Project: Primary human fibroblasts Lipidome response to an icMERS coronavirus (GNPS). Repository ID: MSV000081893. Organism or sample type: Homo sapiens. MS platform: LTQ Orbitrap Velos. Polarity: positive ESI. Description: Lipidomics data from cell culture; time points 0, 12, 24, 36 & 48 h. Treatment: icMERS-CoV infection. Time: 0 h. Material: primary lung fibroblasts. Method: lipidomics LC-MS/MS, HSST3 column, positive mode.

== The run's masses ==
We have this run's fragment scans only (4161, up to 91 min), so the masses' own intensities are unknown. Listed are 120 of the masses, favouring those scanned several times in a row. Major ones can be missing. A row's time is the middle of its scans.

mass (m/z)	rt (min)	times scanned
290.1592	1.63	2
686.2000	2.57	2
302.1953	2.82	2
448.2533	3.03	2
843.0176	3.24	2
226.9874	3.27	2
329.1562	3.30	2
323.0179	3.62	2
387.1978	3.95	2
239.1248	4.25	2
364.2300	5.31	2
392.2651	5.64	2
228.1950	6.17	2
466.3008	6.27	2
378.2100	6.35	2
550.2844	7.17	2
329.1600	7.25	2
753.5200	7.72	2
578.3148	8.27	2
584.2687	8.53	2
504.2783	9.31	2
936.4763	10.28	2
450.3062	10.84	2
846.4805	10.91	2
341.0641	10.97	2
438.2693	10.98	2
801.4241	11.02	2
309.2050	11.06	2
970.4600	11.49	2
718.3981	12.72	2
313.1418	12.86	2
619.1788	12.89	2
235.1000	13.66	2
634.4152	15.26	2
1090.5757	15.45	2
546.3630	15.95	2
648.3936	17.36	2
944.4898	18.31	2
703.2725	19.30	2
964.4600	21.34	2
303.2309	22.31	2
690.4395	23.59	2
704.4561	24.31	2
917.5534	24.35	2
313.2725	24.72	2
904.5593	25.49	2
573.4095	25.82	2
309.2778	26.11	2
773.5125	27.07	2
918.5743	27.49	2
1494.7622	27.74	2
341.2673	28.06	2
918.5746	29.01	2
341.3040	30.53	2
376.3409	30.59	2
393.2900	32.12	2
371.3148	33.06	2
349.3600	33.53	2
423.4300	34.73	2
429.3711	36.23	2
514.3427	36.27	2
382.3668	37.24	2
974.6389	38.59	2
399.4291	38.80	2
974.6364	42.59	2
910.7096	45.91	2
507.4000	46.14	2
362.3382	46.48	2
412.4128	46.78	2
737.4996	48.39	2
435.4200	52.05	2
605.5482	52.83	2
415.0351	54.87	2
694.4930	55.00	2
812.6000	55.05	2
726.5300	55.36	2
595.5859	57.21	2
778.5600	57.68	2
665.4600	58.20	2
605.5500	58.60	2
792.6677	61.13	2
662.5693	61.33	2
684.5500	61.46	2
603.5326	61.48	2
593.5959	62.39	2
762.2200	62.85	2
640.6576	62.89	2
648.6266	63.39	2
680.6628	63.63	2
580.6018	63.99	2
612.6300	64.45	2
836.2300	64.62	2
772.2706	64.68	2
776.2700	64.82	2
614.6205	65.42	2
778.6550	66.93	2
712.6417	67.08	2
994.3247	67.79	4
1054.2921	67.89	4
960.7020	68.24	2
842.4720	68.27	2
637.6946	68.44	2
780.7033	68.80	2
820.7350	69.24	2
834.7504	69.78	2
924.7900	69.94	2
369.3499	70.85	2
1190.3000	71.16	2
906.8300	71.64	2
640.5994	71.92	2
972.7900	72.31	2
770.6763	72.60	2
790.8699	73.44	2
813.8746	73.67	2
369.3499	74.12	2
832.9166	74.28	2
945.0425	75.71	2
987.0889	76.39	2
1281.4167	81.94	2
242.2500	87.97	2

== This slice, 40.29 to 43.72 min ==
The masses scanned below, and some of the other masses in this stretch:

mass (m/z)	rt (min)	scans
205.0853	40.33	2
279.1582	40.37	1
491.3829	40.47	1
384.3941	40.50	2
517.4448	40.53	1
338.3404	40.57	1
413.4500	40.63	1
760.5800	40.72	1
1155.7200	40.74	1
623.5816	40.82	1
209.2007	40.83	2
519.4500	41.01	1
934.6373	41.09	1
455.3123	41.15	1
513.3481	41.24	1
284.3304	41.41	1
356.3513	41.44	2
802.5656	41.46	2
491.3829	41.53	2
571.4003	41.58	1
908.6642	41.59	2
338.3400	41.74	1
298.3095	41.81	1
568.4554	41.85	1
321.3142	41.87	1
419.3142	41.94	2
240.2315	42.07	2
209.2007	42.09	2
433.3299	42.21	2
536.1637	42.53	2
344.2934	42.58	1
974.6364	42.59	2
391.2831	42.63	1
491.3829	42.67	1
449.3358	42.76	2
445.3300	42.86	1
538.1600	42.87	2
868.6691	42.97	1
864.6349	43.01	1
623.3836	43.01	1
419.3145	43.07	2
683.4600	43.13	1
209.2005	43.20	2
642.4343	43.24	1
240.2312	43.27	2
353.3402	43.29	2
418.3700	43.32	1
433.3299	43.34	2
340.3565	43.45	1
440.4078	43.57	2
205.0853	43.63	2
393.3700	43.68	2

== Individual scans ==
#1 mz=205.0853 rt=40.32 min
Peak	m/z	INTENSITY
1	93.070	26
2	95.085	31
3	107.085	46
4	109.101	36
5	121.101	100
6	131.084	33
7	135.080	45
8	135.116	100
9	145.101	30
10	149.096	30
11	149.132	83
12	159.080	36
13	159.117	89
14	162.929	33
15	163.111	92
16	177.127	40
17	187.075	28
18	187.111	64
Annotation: Best ion formula, uncertain: C12H13O3+. A better scan would help confirm this.

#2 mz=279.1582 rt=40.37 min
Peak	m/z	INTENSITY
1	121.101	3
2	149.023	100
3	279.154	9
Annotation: Level 2: Dibutyl phthalate | C16H22O4 | [M+H]+ | CCCCOC(=O)c1ccccc1C(=O)OCCCC Regioisomers cannot be ruled out by MS2. (Benzene and substituted derivatives).
Peak formulas, by exact mass:
- 121.101 C9H13+
- 149.023 C8H5O3+

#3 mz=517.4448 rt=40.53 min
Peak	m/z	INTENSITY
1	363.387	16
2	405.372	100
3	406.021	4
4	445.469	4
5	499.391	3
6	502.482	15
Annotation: Ranked ion formulas (unconfirmed): C30H61O6+ 0.29.

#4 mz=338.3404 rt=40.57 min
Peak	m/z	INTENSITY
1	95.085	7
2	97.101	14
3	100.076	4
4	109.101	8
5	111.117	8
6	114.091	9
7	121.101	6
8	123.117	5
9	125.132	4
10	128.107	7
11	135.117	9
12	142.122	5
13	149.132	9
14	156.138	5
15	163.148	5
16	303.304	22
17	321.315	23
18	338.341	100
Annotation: Likely formula C22H43NO ([M+H]+, ion C22H44NO+). Estimated probability 0.98. Class: Fatty Acyls.
Peak formulas, by exact mass:
- 95.085 C7H11+
- 97.101 C7H13+
- 100.076 C5H10NO+
- 109.101 C8H13+
- 111.117 C8H15+
- 114.091 C6H12NO+
- 121.101 C9H13+
- 123.117 C9H15+
- 125.132 C9H17+
- 128.107 C7H14NO+
- 135.117 C10H15+
- 142.122 C8H16NO+
- 149.132 C11H17+
- 156.138 C9H18NO+
- 163.148 C12H19+
- 303.304 C22H39+ (loss of H2O + NH3)
- 321.315 C22H41O+ (loss of NH3)
- 338.341 precursor

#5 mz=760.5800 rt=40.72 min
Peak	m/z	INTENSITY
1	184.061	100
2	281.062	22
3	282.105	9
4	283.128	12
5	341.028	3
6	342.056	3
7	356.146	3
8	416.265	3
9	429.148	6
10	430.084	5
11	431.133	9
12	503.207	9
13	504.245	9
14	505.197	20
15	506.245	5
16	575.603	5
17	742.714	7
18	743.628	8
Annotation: A weak lead: PC 34:1, C42H82NO8P, [M+H]+. A better scan would help confirm this. Estimated probability 0.57.
Peak formulas, by exact mass:
- 184.061 C8H10NO4+
- 283.128 C11H24O6P+

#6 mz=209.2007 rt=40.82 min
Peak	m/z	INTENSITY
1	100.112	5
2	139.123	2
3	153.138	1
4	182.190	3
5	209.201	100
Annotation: Likely formula C13H24N2 ([M+H]+, ion C13H25N2+). Estimated probability 0.82.
Peak formulas, by exact mass:
- 100.112 C6H14N+
- 139.123 C8H15N2+ (loss of C5H10)
- 153.138 C9H17N2+ (loss of C4H8)
- 182.190 C12H24N+ (loss of HCN)
- 209.201 precursor

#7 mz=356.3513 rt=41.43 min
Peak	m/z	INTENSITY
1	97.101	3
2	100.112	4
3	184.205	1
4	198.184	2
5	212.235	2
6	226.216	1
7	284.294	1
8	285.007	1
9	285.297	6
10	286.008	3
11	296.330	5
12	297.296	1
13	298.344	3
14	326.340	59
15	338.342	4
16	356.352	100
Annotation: Likely formula C22H45NO2 ([M+H]+, ion C22H46NO2+). Estimated probability 0.97.
Peak formulas, by exact mass:
- 97.101 C7H13+
- 100.112 C6H14N+
- 296.330 C20H42N+ (loss of C2H4O2)
- 298.344 C20H44N+ (loss of C2H2O2)
- 326.340 C21H44NO+ (loss of CH2O)
- 338.342 C22H44NO+ (loss of H2O)
- 356.352 precursor

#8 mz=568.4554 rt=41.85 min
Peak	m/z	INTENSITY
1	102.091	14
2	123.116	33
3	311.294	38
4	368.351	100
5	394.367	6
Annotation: Likely formula C33H61NO6 ([M+H]+, ion C33H62NO6+). Estimated probability 0.97. Class: Fatty Acyls.
Ranked candidates for C33H61NO6 [M+H]+:
- CCCCCCCCCCCCCCCCCC(=O)OCCN1C(C)(C)CC(OC(=O)CCC(=O)O)CC1(C)C (in silico) 22%
- other 78%
Peak formulas, by exact mass:
- 102.091 C5H12NO+
- 123.116 C9H15+
- 311.294 C20H39O2+
- 368.351 C23H46NO2+
- 394.367 C25H48NO2+

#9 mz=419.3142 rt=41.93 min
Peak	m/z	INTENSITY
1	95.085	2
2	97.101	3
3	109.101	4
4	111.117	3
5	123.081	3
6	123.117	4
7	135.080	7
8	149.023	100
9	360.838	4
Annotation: Likely formula C26H42O4 ([M+H]+, ion C26H43O4+). Estimated probability 0.76. Class: Benzene and substituted derivatives.
Ranked candidates for C26H42O4 [M+H]+:
- Diisononyl phthalate, CC(C)CCCCCCOC(=O)c1ccccc1C(=O)OCCCCCCC(C)C 9%
- Octyl decyl phthalate, CCCCCCCCCCOC(=O)c1ccccc1C(=O)OCCCCCCCC 5%
- 1-O-dodecyl 2-O-(4-methylpentyl) benzene-1,2-dicarboxylate, CCCCCCCCCCCCOC(=O)c1ccccc1C(=O)OCCCC(C)C 4%
- Di(2-nonyl) phthalate, CCCCCCCC(C)OC(=O)c1ccccc1C(=O)OC(C)CCCCCCC 3%
- Dinonyl phthalate, CCCCCCCCCOC(=O)c1ccccc1C(=O)OCCCCCCCCC 3%
- other 76%
Peak formulas, by exact mass:
- 109.101 C8H13+
- 135.080 C9H11O+
- 149.023 C8H5O3+

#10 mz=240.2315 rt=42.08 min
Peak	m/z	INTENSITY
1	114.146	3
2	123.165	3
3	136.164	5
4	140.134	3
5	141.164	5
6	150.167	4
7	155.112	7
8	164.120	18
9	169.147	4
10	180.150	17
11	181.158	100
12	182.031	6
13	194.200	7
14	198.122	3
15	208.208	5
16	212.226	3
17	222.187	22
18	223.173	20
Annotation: Best ion formula, uncertain: C15H30NO+. Estimated probability 0.80.
Peak formulas, by exact mass:
- 141.164 C10H21+ (loss of C5H9NO)
- 181.158 C12H21O+ (loss of C3H9N)

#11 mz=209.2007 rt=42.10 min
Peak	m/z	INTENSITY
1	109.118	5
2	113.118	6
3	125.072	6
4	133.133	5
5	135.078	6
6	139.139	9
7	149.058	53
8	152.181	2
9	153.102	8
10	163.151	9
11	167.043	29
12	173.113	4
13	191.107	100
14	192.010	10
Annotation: Composition C13H25N2+; not identified further. A better scan would help confirm this. Much of the strong signal is not assigned to this ion.

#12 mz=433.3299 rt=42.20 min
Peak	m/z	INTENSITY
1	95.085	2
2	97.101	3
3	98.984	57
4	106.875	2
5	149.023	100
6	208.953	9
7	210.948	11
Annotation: Best ion formula, uncertain: C27H45O4+. Estimated probability 0.58.
Ranked candidates for C27H44O4 [M+H]+:
- 2-O-decyl 1-O-nonyl benzene-1,2-dicarboxylate, CCCCCCCCCCOC(=O)c1ccccc1C(=O)OCCCCCCCCC 16%
- other 84%
Peak formulas, by exact mass:
- 149.023 C8H5O3+

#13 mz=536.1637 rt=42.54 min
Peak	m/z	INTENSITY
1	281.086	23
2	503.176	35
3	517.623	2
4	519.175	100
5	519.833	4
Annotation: Likely siloxane background ion. A better scan would help confirm this. Estimated probability 0.93.

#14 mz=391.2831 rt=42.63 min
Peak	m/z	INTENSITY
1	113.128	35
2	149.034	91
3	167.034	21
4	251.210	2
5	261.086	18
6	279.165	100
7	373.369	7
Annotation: Likely formula C24H38O4 ([M+H]+, ion C24H39O4+). Much of the strong signal is not assigned to this ion.

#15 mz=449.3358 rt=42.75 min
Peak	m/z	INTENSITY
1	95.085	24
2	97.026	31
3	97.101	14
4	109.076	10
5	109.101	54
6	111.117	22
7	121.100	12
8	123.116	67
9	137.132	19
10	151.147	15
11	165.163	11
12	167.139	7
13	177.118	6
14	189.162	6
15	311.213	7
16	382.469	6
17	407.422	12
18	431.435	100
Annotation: By mass alone: 165.163 C12H21+, 151.147 C11H19+, 137.132 C10H17+, 123.116 C9H15+, 121.100 C9H13+, 111.117 C8H15+, 109.101 C8H13+, 109.076 C6H9N2+, 97.101 C7H13+, 95.085 C7H11+.

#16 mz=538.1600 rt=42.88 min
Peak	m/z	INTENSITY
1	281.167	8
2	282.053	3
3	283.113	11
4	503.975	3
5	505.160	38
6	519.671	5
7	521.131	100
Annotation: Ranked ion formulas (unconfirmed): C25H29N3NaO7S+ 0.30.

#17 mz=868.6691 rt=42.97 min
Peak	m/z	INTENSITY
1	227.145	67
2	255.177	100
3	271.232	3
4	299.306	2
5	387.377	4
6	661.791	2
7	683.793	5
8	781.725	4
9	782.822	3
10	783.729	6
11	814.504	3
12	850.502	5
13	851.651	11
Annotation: Composition C46H94NO13+; not identified further. A better scan would help confirm this. Much of the strong signal is not assigned to this ion.

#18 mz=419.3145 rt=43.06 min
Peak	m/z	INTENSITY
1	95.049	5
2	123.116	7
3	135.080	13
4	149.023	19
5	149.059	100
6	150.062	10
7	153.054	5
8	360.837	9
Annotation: Likely formula C26H42O4 ([M+H]+, ion C26H43O4+). Estimated probability 0.88.
Peak formulas, by exact mass:
- 95.049 C6H7O+
- 123.116 C9H15+
- 135.080 C9H11O+
- 149.023 C8H5O3+
- 149.059 C9H9O2+
- 153.054 C8H9O3+

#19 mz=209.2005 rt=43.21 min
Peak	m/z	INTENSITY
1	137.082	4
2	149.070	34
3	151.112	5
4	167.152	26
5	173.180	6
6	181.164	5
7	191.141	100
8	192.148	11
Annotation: Composition C13H25N2+; not identified further. A better scan would help confirm this. Much of the strong signal is not assigned to this ion.

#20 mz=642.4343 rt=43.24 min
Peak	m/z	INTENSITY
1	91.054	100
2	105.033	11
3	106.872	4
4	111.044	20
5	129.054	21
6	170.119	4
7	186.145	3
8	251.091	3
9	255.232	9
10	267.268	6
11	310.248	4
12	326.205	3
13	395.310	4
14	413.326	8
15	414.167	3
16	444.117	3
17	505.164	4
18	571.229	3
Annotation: Likely formula C38H56O7 ([M+NH4]+, ion C38H60NO7+). Estimated probability 0.93.
Ranked candidates for C38H56O7 [M+NH4]+:
- CCCCCCCCCCCCCCCCCC(=O)OCC(O)C1OC(c2ccccc2)OC2COC(c3ccccc3)OC21 7%
- CC(C)CCCCCCCCCCCCCCC(=O)OCC(O)C1OC(c2ccccc2)OC2COC(c3ccccc3)OC21 4%
- other 89%
Peak formulas, by exact mass:
- 91.054 C7H7+
- 105.033 C7H5O+
- 111.044 C6H7O2+
- 129.054 C6H9O3+
- 255.232 C16H31O2+
- 267.268 C18H35O+
- 413.326 C24H45O5+

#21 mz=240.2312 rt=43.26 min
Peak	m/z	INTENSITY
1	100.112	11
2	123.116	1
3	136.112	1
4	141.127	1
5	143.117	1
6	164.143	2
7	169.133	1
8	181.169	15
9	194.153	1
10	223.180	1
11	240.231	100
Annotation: Best ion formula, uncertain: C15H30NO+.

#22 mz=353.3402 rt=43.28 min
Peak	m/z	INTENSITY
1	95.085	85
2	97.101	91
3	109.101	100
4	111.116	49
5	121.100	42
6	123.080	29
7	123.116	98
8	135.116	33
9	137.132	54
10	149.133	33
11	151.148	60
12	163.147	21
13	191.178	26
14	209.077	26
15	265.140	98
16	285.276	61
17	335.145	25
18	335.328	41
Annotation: Likely formula C23H44O2 ([M+H]+, ion C23H45O2+). Estimated probability 0.77.
Peak formulas, by exact mass:
- 95.085 C7H11+
- 97.101 C7H13+
- 109.101 C8H13+
- 111.116 C8H15+
- 121.100 C9H13+
- 123.080 C8H11O+
- 123.116 C9H15+
- 135.116 C10H15+
- 137.132 C10H17+
- 149.133 C11H17+
- 151.148 C11H19+
- 163.147 C12H19+
- 191.178 C14H23+
- 285.276 C18H37O2+ (loss of C5H8)

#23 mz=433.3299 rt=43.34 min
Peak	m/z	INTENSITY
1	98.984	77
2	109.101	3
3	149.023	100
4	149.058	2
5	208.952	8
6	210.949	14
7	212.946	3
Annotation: Best ion formula, uncertain: C27H45O4+. Estimated probability 0.58.
Ranked candidates for C27H44O4 [M+H]+:
- 2-O-decyl 1-O-nonyl benzene-1,2-dicarboxylate, CCCCCCCCCCOC(=O)c1ccccc1C(=O)OCCCCCCCCC 16%
- other 84%
Peak formulas, by exact mass:
- 149.023 C8H5O3+

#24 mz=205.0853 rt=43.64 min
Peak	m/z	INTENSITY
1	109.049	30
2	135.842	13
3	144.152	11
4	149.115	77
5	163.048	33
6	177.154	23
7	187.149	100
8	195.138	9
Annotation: Composition C12H13O3+; not identified further. A better scan would help confirm this. Much of the strong signal is not assigned to this ion.

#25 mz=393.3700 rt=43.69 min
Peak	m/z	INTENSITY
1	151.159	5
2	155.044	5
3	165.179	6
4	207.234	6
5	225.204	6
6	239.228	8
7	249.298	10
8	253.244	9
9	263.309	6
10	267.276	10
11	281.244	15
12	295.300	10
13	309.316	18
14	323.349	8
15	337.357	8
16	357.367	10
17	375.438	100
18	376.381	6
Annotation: Best ion formula, uncertain: C26H49O2+. A better scan would help confirm this. Much of the strong signal is not assigned to this ion.

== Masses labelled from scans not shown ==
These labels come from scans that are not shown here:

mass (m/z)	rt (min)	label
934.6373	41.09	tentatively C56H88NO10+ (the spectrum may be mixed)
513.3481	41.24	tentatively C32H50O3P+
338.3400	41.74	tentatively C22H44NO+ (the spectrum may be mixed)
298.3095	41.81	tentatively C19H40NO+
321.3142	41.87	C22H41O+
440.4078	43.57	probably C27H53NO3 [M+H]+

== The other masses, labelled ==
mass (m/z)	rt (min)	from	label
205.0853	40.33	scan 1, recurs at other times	tentatively C12H13O3+ (perhaps background, or a peak's tail)
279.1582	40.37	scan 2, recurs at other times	putatively Dibutyl phthalate or an isomer, C16H22O4 [M+H]+, usually a lab contaminant (perhaps background, or a peak's tail)
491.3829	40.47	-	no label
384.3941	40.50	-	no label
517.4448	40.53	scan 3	no label
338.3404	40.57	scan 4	probably C22H43NO [M+H]+
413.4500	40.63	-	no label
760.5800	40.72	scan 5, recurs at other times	tentatively PC 34:1, C42H82NO8P [M+H]+ (perhaps background, or a peak's tail)
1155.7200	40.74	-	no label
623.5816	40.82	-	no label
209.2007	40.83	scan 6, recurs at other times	probably C13H24N2 [M+H]+ (perhaps background, or a peak's tail)
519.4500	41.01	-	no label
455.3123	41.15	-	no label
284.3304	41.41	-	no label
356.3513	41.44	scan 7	probably C22H45NO2 [M+H]+
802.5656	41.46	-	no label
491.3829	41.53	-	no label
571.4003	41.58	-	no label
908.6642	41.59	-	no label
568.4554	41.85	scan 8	probably C33H61NO6 [M+H]+
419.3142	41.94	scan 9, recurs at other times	probably C26H42O4 [M+H]+ (perhaps background, or a peak's tail)
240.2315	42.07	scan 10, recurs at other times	tentatively C15H30NO+ (perhaps background, or a peak's tail)
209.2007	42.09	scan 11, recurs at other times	probably C13H25N2+ (the spectrum may be mixed) (perhaps background, or a peak's tail)
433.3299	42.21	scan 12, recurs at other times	tentatively C27H45O4+ (perhaps background, or a peak's tail)
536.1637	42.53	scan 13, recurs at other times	probably a siloxane background ion (perhaps background, or a peak's tail)
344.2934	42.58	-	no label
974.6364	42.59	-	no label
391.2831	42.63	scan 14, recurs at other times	probably C24H38O4 [M+H]+ (the spectrum may be mixed) (perhaps background, or a peak's tail)
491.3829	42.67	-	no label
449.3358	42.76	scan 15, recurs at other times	no label (perhaps background, or a peak's tail)
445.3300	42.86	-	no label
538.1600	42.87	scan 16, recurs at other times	no label (perhaps background, or a peak's tail)
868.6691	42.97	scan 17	probably C46H94NO13+ (the spectrum may be mixed)
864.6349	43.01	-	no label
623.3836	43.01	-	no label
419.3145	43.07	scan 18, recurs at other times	probably C26H42O4 [M+H]+ (perhaps background, or a peak's tail)
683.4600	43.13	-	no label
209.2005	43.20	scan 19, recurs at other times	probably C13H25N2+ (the spectrum may be mixed) (perhaps background, or a peak's tail)
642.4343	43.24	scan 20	probably C38H56O7 [M+NH4]+
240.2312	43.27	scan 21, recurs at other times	tentatively C15H30NO+ (perhaps background, or a peak's tail)
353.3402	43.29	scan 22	probably C23H44O2 [M+H]+
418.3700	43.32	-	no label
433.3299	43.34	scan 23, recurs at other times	tentatively C27H45O4+ (perhaps background, or a peak's tail)
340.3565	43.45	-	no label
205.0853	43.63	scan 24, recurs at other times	probably C12H13O3+ (the spectrum may be mixed) (perhaps background, or a peak's tail)
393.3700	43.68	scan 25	tentatively C26H49O2+ (the spectrum may be mixed)